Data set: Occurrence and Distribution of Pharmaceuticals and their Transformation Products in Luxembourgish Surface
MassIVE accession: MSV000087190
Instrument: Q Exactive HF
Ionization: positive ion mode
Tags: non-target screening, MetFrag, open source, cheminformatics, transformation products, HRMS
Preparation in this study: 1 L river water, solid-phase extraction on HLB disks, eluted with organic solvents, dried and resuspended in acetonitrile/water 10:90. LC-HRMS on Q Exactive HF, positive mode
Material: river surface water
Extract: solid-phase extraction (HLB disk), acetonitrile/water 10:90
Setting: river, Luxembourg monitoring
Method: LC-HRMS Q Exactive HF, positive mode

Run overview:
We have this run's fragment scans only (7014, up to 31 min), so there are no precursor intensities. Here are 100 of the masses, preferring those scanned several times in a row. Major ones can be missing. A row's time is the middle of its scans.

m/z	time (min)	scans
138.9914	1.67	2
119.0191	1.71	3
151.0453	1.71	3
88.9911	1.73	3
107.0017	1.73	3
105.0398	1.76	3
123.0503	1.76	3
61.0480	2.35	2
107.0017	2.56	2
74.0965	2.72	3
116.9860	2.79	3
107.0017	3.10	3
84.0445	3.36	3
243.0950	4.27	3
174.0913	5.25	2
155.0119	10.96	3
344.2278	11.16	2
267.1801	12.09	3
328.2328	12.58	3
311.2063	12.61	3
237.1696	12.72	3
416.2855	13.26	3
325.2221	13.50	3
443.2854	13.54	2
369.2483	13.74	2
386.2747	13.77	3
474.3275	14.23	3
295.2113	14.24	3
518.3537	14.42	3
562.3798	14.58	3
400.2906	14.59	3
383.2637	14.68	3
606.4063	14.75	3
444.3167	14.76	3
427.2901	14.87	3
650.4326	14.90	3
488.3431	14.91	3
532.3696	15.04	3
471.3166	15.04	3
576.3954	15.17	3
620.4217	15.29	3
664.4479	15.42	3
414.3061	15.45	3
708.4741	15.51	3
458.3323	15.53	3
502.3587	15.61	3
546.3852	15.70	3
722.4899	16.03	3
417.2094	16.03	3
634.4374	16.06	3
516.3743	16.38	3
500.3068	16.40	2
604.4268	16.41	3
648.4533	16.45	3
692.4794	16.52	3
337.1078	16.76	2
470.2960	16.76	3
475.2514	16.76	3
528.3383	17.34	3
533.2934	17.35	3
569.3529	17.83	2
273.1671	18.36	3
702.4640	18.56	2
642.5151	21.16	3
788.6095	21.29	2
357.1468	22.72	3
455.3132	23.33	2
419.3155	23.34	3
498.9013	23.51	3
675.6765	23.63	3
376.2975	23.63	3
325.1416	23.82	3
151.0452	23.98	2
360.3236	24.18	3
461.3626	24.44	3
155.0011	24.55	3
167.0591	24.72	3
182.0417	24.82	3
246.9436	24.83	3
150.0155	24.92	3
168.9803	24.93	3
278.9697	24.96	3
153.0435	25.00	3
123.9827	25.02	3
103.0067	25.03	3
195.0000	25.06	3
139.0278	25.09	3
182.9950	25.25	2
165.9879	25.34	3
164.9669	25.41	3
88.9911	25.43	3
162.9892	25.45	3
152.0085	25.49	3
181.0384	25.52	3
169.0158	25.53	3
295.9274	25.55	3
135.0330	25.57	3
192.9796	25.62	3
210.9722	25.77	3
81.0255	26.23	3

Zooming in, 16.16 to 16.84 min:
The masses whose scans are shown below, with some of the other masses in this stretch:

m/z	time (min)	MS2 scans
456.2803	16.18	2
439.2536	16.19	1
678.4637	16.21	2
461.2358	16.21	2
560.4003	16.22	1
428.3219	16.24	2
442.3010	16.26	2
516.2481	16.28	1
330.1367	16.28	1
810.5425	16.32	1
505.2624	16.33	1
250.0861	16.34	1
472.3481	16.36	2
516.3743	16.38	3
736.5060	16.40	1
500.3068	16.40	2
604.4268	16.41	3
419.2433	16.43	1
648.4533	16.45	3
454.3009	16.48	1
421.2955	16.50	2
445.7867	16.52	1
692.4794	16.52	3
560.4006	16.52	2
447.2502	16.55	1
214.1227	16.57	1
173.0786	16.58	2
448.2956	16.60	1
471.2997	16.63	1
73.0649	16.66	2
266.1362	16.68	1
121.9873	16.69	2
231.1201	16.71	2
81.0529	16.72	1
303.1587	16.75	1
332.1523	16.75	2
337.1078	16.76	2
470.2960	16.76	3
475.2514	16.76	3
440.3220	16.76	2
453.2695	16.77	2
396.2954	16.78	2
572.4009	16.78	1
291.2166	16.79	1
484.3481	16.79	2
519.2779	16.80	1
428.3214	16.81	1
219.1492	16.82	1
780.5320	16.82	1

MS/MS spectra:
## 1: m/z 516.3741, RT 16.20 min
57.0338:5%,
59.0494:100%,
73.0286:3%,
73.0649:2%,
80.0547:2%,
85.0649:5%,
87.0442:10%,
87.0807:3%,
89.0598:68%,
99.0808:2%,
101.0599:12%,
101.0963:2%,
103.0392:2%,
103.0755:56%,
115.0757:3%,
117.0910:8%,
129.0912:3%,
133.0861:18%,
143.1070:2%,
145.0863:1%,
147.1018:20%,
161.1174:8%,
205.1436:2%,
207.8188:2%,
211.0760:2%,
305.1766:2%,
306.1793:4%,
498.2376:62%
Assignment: Tentative composition C24H54NO10+. This spectrum alone may not be enough to confirm it.
Peak formulas, by exact mass: 161.1174 = C8H17O3+; 147.1018 = C7H15O3+; 133.0861 = C6H13O3+; 117.0910 = C6H13O2+; 103.0755 = C5H11O2+; 101.0599 = C5H9O2+; 89.0598 = C4H9O2+; 87.0442 = C4H7O2+; 85.0649 = C5H9O+; 59.0494 = C3H7O+; 57.0338 = C3H5O+

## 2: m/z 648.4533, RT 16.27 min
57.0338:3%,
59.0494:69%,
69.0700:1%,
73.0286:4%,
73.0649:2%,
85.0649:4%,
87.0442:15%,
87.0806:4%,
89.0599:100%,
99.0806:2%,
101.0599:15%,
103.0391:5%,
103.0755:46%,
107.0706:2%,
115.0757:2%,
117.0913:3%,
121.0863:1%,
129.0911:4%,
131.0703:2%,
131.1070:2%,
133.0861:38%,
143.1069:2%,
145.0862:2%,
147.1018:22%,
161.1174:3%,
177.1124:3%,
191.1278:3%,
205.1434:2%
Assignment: Likely formula C30H62O13 ([M+NH4]+, ion C30H66NO13+). Likely class: Organooxygen compounds.
Peak formulas, by exact mass: 147.1018 = C7H15O3+; 133.0861 = C6H13O3+; 103.0755 = C5H11O2+; 103.0391 = C4H7O3+; 101.0599 = C5H9O2+; 89.0599 = C4H9O2+; 87.0442 = C4H7O2+; 85.0649 = C5H9O+; 73.0286 = C3H5O2+; 59.0494 = C3H7O+

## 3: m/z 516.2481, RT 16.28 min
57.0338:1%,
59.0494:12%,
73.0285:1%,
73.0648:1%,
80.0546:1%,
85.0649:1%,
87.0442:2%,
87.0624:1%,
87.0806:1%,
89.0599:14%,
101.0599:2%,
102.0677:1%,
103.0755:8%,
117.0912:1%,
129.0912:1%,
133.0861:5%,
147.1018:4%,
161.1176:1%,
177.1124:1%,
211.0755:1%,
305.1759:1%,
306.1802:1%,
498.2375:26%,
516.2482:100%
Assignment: Neutral losses: H2O to 498.2375. Small ions: 133.0861 C6H13O3+, 103.0755 C5H11O2+, 101.0599 C5H9O2+, 89.0599 C4H9O2+, 87.0442 C4H7O2+, 59.0494 C3H7O+. Commonly read as 133.0861 (polyethylene glycol unit), 89.0599 (polyethylene glycol unit), though other structures fit. No confident formula. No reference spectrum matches.

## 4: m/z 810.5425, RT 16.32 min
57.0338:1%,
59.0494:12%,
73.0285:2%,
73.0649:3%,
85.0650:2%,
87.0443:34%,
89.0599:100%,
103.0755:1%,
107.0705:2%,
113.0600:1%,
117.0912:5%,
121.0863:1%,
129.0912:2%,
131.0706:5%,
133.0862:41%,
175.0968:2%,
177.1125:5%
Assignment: Small ions: 133.0862 C6H13O3+, 131.0706 C6H11O3+, 117.0912 C6H13O2+, 89.0599 C4H9O2+, 87.0443 C4H7O2+, 59.0494 C3H7O+. Commonly read as 133.0862 (polyethylene glycol unit), 89.0599 (polyethylene glycol unit), though other structures fit. No confident formula. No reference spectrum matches.

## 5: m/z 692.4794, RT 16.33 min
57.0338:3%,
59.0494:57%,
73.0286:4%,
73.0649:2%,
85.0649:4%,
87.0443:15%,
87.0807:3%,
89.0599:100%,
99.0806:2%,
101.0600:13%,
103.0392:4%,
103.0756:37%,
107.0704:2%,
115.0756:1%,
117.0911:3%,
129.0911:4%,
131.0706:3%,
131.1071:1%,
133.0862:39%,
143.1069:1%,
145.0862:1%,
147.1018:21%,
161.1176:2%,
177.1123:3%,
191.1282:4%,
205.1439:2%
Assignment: Tentative composition C32H70NO14+. Likely class: Organooxygen compounds.
Peak formulas, by exact mass: 147.1018 = C7H15O3+; 133.0862 = C6H13O3+; 129.0911 = C7H13O2+; 103.0756 = C5H11O2+; 103.0392 = C4H7O3+; 101.0600 = C5H9O2+; 89.0599 = C4H9O2+; 87.0443 = C4H7O2+; 85.0649 = C5H9O+; 59.0494 = C3H7O+
Chance of each structure for C32H66O14 [M+NH4]+: CC(CO)OCC(C)OCC(C)OCC(C)OCC(C)OCC(C)OCCOCCOCCOCCOCCOCCOCCO (in silico), p=10%; other, p=90%

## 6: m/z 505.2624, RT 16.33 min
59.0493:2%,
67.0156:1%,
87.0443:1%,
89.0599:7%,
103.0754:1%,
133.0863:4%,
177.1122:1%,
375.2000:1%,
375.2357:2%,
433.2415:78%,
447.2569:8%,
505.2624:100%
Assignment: Likely formula C22H42O11 ([M+Na]+, ion C22H42NaO11+).
Peak formulas, by exact mass: 505.2624 = precursor; 447.2569 = C20H40NaO9+ loss of C2H2O2; 433.2415 = C19H38NaO9+ loss of C3H4O2; 133.0863 = C6H13O3+; 89.0599 = C4H9O2+
Chance of each structure for C22H42O11 [M+Na]+: C=CCOCCOCCOCCOCCOCCOCCOCCOCCOCCC(=O)O, p=46%; O=C(O)CCOCCOCCOCCOCCOCCOCCOCCOC1CCCCO1, p=6%; other, p=48%

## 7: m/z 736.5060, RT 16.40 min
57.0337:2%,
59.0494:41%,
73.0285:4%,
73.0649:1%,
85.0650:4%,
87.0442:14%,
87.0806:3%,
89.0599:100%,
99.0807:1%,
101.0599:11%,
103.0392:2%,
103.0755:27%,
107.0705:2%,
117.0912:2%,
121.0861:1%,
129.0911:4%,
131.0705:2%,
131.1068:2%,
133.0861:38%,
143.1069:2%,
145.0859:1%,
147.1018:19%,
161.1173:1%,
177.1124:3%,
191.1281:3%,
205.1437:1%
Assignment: Small ions: 133.0861 C6H13O3+, 103.0755 C5H11O2+, 101.0599 C5H9O2+, 89.0599 C4H9O2+, 87.0442 C4H7O2+, 59.0494 C3H7O+. Commonly read as 133.0861 (polyethylene glycol unit), 89.0599 (polyethylene glycol unit), though other structures fit. No confident formula. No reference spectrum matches.

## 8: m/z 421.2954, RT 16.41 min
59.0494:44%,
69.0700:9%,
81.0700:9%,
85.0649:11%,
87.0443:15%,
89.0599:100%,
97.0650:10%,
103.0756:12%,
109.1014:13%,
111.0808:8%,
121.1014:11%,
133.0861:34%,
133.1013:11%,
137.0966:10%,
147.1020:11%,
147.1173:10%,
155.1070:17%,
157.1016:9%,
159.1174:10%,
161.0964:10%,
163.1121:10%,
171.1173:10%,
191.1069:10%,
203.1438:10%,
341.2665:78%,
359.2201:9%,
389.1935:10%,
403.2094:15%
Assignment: Tentative composition C25H41O5+.
Peak formulas, by exact mass: 203.1438 = C14H19O+; 191.1069 = C12H15O2+; 171.1173 = C13H15+; 163.1121 = C11H15O+; 161.0964 = C11H13O+; 159.1174 = C12H15+; 157.1016 = C12H13+; 155.1070 = C9H15O2+; 147.1173 = C11H15+; 147.1020 = C7H15O3+; 137.0966 = C9H13O+; 133.1013 = C10H13+; 121.1014 = C9H13+; 111.0808 = C7H11O+; 109.1014 = C8H13+; 103.0756 = C5H11O2+; 97.0650 = C6H9O+; 87.0443 = C4H7O2+; 85.0649 = C5H9O+; 81.0700 = C6H9+; 69.0700 = C5H9+; 59.0494 = C3H7O+

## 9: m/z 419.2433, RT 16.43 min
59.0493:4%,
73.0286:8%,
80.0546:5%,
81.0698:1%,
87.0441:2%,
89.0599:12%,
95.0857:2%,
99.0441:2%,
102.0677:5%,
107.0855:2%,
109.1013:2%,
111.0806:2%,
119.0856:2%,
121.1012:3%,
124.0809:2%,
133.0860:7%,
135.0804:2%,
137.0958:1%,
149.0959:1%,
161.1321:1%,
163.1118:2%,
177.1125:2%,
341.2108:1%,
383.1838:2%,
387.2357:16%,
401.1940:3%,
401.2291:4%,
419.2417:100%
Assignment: Tentative composition C24H35O6+.
Peak formulas, by exact mass: 419.2417 = precursor; 341.2108 = C22H29O3+ loss of C2H6O3; 163.1118 = C11H15O+; 161.1321 = C12H17+; 149.0959 = C10H13O+; 137.0958 = C9H13O+; 135.0804 = C9H11O+; 121.1012 = C9H13+; 119.0856 = C9H11+; 111.0806 = C7H11O+; 109.1013 = C8H13+; 107.0855 = C8H11+; 99.0441 = C5H7O2+; 95.0857 = C7H11+; 87.0441 = C4H7O2+; 81.0698 = C6H9+; 73.0286 = C3H5O2+; 59.0493 = C3H7O+

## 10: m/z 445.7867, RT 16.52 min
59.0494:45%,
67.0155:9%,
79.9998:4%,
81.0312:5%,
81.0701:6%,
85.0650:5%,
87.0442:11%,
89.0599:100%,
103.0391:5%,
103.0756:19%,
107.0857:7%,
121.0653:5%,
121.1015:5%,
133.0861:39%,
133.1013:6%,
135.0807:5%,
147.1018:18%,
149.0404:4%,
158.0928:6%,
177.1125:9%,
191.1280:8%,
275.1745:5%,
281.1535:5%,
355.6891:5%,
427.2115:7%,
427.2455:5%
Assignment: Small ions: 133.1013 C10H13+, 133.0861 C6H13O3+, 107.0857 C8H11+, 103.0756 C5H11O2+, 89.0599 C4H9O2+, 87.0442 C4H7O2+, 81.0701 C6H9+, 59.0494 C3H7O+. Commonly read as 133.0861 (polyethylene glycol unit), 89.0599 (polyethylene glycol unit), though other structures fit. No confident formula. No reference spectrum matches.

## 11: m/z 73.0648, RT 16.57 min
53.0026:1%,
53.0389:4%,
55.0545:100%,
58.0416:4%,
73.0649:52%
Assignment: Likely formula C4H8O ([M+H]+, ion C4H9O+). Likely class: Organooxygen compounds.
Peak formulas, by exact mass: 73.0649 = precursor; 55.0545 = C4H7+ loss of H2O
Chance of each structure for C4H8O [M+H]+: Butanone, CCC(C)=O, p=47%; 2-methylpropanal, CC(C)C=O, p=11%; other, p=42%

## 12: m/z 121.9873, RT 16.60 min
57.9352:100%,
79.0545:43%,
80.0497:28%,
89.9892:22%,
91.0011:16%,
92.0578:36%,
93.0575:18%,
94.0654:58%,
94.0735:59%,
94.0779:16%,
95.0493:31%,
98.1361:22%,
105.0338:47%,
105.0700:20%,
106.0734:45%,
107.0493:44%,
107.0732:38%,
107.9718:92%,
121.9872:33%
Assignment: No confident formula. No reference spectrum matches.

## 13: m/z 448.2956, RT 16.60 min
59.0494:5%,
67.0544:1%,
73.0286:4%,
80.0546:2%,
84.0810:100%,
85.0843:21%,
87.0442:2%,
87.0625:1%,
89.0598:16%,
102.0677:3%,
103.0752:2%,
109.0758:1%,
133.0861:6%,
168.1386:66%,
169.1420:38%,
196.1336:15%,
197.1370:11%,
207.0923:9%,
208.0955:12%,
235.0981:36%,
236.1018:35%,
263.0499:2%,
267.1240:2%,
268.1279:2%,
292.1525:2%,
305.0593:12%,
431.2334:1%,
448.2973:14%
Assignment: Small ions: 89.0598 C4H9O2+, 84.0810 C5H10N+. Commonly read as 89.0598 (polyethylene glycol unit), 84.0810 (lysine or pipecolate immonium), though other structures fit. No confident formula. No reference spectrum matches.

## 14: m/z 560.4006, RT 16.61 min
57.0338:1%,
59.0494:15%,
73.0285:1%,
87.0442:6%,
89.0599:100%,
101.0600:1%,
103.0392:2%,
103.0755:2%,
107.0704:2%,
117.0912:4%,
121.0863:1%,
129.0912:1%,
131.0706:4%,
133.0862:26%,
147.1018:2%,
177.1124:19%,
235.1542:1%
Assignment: Likely formula C26H54O11 ([M+NH4]+, ion C26H58NO11+). Likely class: Organooxygen compounds.
Peak formulas, by exact mass: 177.1124 = C8H17O4+; 133.0862 = C6H13O3+; 117.0912 = C6H13O2+; 89.0599 = C4H9O2+; 87.0442 = C4H7O2+; 59.0494 = C3H7O+
Chance of each structure for C26H54O11 [M+NH4]+: CC(CO)OCC(C)OCC(C)OCC(C)OCC(C)OCC(C)OCCOCCOCCOCCO (in silico), p=12%; CC(O)COC(C)COC(C)COC(C)COC(C)COC(C)COCCOCCOCCOCCO (in silico), p=4%; other, p=84%

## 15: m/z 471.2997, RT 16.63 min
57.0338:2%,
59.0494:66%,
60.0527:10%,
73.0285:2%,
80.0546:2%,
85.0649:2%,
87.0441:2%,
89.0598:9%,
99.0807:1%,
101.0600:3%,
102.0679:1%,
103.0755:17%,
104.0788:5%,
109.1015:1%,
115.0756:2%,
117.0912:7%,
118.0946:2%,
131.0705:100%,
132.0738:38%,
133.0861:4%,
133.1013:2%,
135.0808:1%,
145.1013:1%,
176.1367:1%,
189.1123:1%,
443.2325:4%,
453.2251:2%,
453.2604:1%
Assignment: Likely formula C21H40O10 ([M+NH4]+, ion C21H44NO10+). What was isolated is the M+1 isotope of that ion.

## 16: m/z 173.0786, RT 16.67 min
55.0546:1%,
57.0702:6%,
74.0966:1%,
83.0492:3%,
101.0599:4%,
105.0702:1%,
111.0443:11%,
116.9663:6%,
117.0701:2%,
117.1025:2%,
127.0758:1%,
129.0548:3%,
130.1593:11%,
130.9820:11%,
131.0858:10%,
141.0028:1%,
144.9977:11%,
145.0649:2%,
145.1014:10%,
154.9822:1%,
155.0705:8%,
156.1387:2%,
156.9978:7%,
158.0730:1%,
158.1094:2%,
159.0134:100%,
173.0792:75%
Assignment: Tentative composition C6H14NaO4+. This ion alone may not settle the call.

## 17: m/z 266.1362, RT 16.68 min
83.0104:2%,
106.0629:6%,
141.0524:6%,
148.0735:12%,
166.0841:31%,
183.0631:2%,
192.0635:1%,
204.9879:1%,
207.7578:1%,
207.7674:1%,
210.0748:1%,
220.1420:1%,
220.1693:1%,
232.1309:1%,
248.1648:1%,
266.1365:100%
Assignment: [M+Na]+ of C12H21NO4; a weak lead is Icaridin acid, CCC(C)OC(=O)N1CCCCC1CC(=O)O or something close to it.
Peak formulas, by exact mass: 266.1365 = precursor; 192.0635 = C8H11NNaO3+ loss of C4H10O; 183.0631 = C7H12NaO4+ loss of C5H9N; 166.0841 = C7H13NNaO2+ loss of C5H8O2; 148.0735 = C7H11NNaO+ loss of C5H10O3; 141.0524 = C5H10NaO3+ loss of C7H11NO; 106.0629 = C5H9NNa+ loss of C7H12O4; 83.0104 = C2H4NaO2+ loss of C10H17NO2

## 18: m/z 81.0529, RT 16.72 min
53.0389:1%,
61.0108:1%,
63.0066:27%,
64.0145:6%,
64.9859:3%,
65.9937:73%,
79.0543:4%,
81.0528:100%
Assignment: Tentative composition C5H6N+. What was isolated is the M+1 isotope of that ion.

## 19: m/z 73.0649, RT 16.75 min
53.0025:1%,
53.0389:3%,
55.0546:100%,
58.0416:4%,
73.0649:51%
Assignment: Likely formula C4H8O ([M+H]+, ion C4H9O+). Likely class: Organooxygen compounds.
Peak formulas, by exact mass: 73.0649 = precursor; 55.0546 = C4H7+ loss of H2O
Chance of each structure for C4H8O [M+H]+: Butanone, CCC(C)=O, p=47%; 2-methylpropanal, CC(C)C=O, p=11%; other, p=42%

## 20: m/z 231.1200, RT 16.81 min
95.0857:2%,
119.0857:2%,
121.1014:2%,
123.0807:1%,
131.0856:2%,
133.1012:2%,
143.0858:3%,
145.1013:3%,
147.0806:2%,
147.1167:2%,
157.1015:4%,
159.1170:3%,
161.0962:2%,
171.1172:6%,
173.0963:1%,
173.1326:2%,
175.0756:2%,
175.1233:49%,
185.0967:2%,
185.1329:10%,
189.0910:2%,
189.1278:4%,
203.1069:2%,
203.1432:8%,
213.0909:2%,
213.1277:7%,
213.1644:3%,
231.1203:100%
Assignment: Small ions: 171.1172 C13H15+, 159.1170 C12H15+, 157.1015 C12H13+, 145.1013 C11H13+, 143.0858 C11H11+. No confident formula. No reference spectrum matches.

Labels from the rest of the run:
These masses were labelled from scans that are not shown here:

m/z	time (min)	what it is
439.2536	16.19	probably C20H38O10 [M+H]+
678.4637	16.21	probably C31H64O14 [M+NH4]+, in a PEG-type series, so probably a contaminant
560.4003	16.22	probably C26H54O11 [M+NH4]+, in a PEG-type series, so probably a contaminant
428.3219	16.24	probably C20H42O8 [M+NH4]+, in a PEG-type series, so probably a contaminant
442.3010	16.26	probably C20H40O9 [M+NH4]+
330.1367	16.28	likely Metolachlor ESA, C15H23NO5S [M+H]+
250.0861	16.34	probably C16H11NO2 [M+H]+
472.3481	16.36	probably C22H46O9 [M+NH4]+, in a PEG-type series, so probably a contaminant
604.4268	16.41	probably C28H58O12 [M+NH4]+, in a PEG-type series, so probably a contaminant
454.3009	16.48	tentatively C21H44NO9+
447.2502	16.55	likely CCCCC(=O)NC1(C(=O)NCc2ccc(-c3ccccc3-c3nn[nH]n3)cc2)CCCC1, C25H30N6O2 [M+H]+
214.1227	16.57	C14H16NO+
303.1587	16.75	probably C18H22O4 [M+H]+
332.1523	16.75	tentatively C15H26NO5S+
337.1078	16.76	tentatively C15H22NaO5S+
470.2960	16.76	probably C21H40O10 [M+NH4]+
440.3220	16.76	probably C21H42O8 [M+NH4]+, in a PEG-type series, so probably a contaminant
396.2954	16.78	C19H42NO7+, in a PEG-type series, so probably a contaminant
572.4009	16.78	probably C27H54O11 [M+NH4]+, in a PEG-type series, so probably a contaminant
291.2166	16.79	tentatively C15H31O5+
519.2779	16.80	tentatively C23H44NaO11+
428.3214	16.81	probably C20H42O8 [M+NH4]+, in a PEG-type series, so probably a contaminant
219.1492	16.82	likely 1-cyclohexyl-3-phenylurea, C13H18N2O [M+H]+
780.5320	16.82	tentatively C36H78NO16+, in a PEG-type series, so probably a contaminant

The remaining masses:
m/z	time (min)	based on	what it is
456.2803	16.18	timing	probably [M+NH4]+ of the molecule that gives 439.2536 (C20H38O10)
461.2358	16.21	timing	probably [M+Na]+ of the molecule that gives 439.2536 (C20H38O10)
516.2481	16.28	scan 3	not assigned
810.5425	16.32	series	probably an ethoxylated polymer, in a series with steps of C2H4O
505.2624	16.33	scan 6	probably C22H42O11 [M+Na]+
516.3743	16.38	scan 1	tentatively C24H54NO10+, in a PEG-type series, so probably a contaminant
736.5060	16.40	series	probably an ethoxylated polymer, in a series with steps of C2H4O
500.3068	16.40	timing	probably [M+NH4]+ of the molecule that gives 505.2624 (C22H42O11)
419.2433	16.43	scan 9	tentatively C24H35O6+
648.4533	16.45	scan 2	probably C30H62O13 [M+NH4]+, in a PEG-type series, so probably a contaminant
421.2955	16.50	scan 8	tentatively C25H41O5+
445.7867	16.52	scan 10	not assigned
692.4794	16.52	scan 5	tentatively C32H70NO14+, in a PEG-type series, so probably a contaminant
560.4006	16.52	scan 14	probably C26H54O11 [M+NH4]+, in a PEG-type series, so probably a contaminant
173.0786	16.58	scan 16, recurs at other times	tentatively C6H14NaO4+ (perhaps background, or a peak's tail)
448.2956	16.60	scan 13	not assigned
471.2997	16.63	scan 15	perhaps an isotope peak of C21H44NO10+
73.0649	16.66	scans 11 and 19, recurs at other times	probably C4H8O [M+H]+ (perhaps background, or a peak's tail)
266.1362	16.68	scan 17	tentatively Icaridin acid or an isomer, C12H21NO4 [M+Na]+
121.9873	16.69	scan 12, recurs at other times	not assigned (perhaps background, or a peak's tail)
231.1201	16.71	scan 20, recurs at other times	not assigned (perhaps background, or a peak's tail)
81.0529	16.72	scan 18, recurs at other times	perhaps an isotope peak of C5H6N+ (perhaps background, or a peak's tail)
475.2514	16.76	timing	probably [M+Na]+ of the molecule that gives 470.2960 (C21H40O10)
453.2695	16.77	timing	probably [M+H]+ of the molecule that gives 470.2960 (C21H40O10)
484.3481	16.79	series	probably an ethoxylated polymer, in a series with steps of C2H4O

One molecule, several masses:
- At 16.19 min, 3 masses probably come from one molecule, C20H38O10: 439.2536 [M+H]+, 461.2358 [M+Na]+ and 456.2803 [M+NH4]+.
- At 16.33 min, 2 masses probably come from one molecule, C22H42O11: 505.2624 [M+Na]+ and 500.3068 [M+NH4]+.
- At 16.76 min, 3 masses probably come from one molecule, C21H40O10: 470.2960 [M+NH4]+, 453.2695 [M+H]+ and 475.2514 [M+Na]+.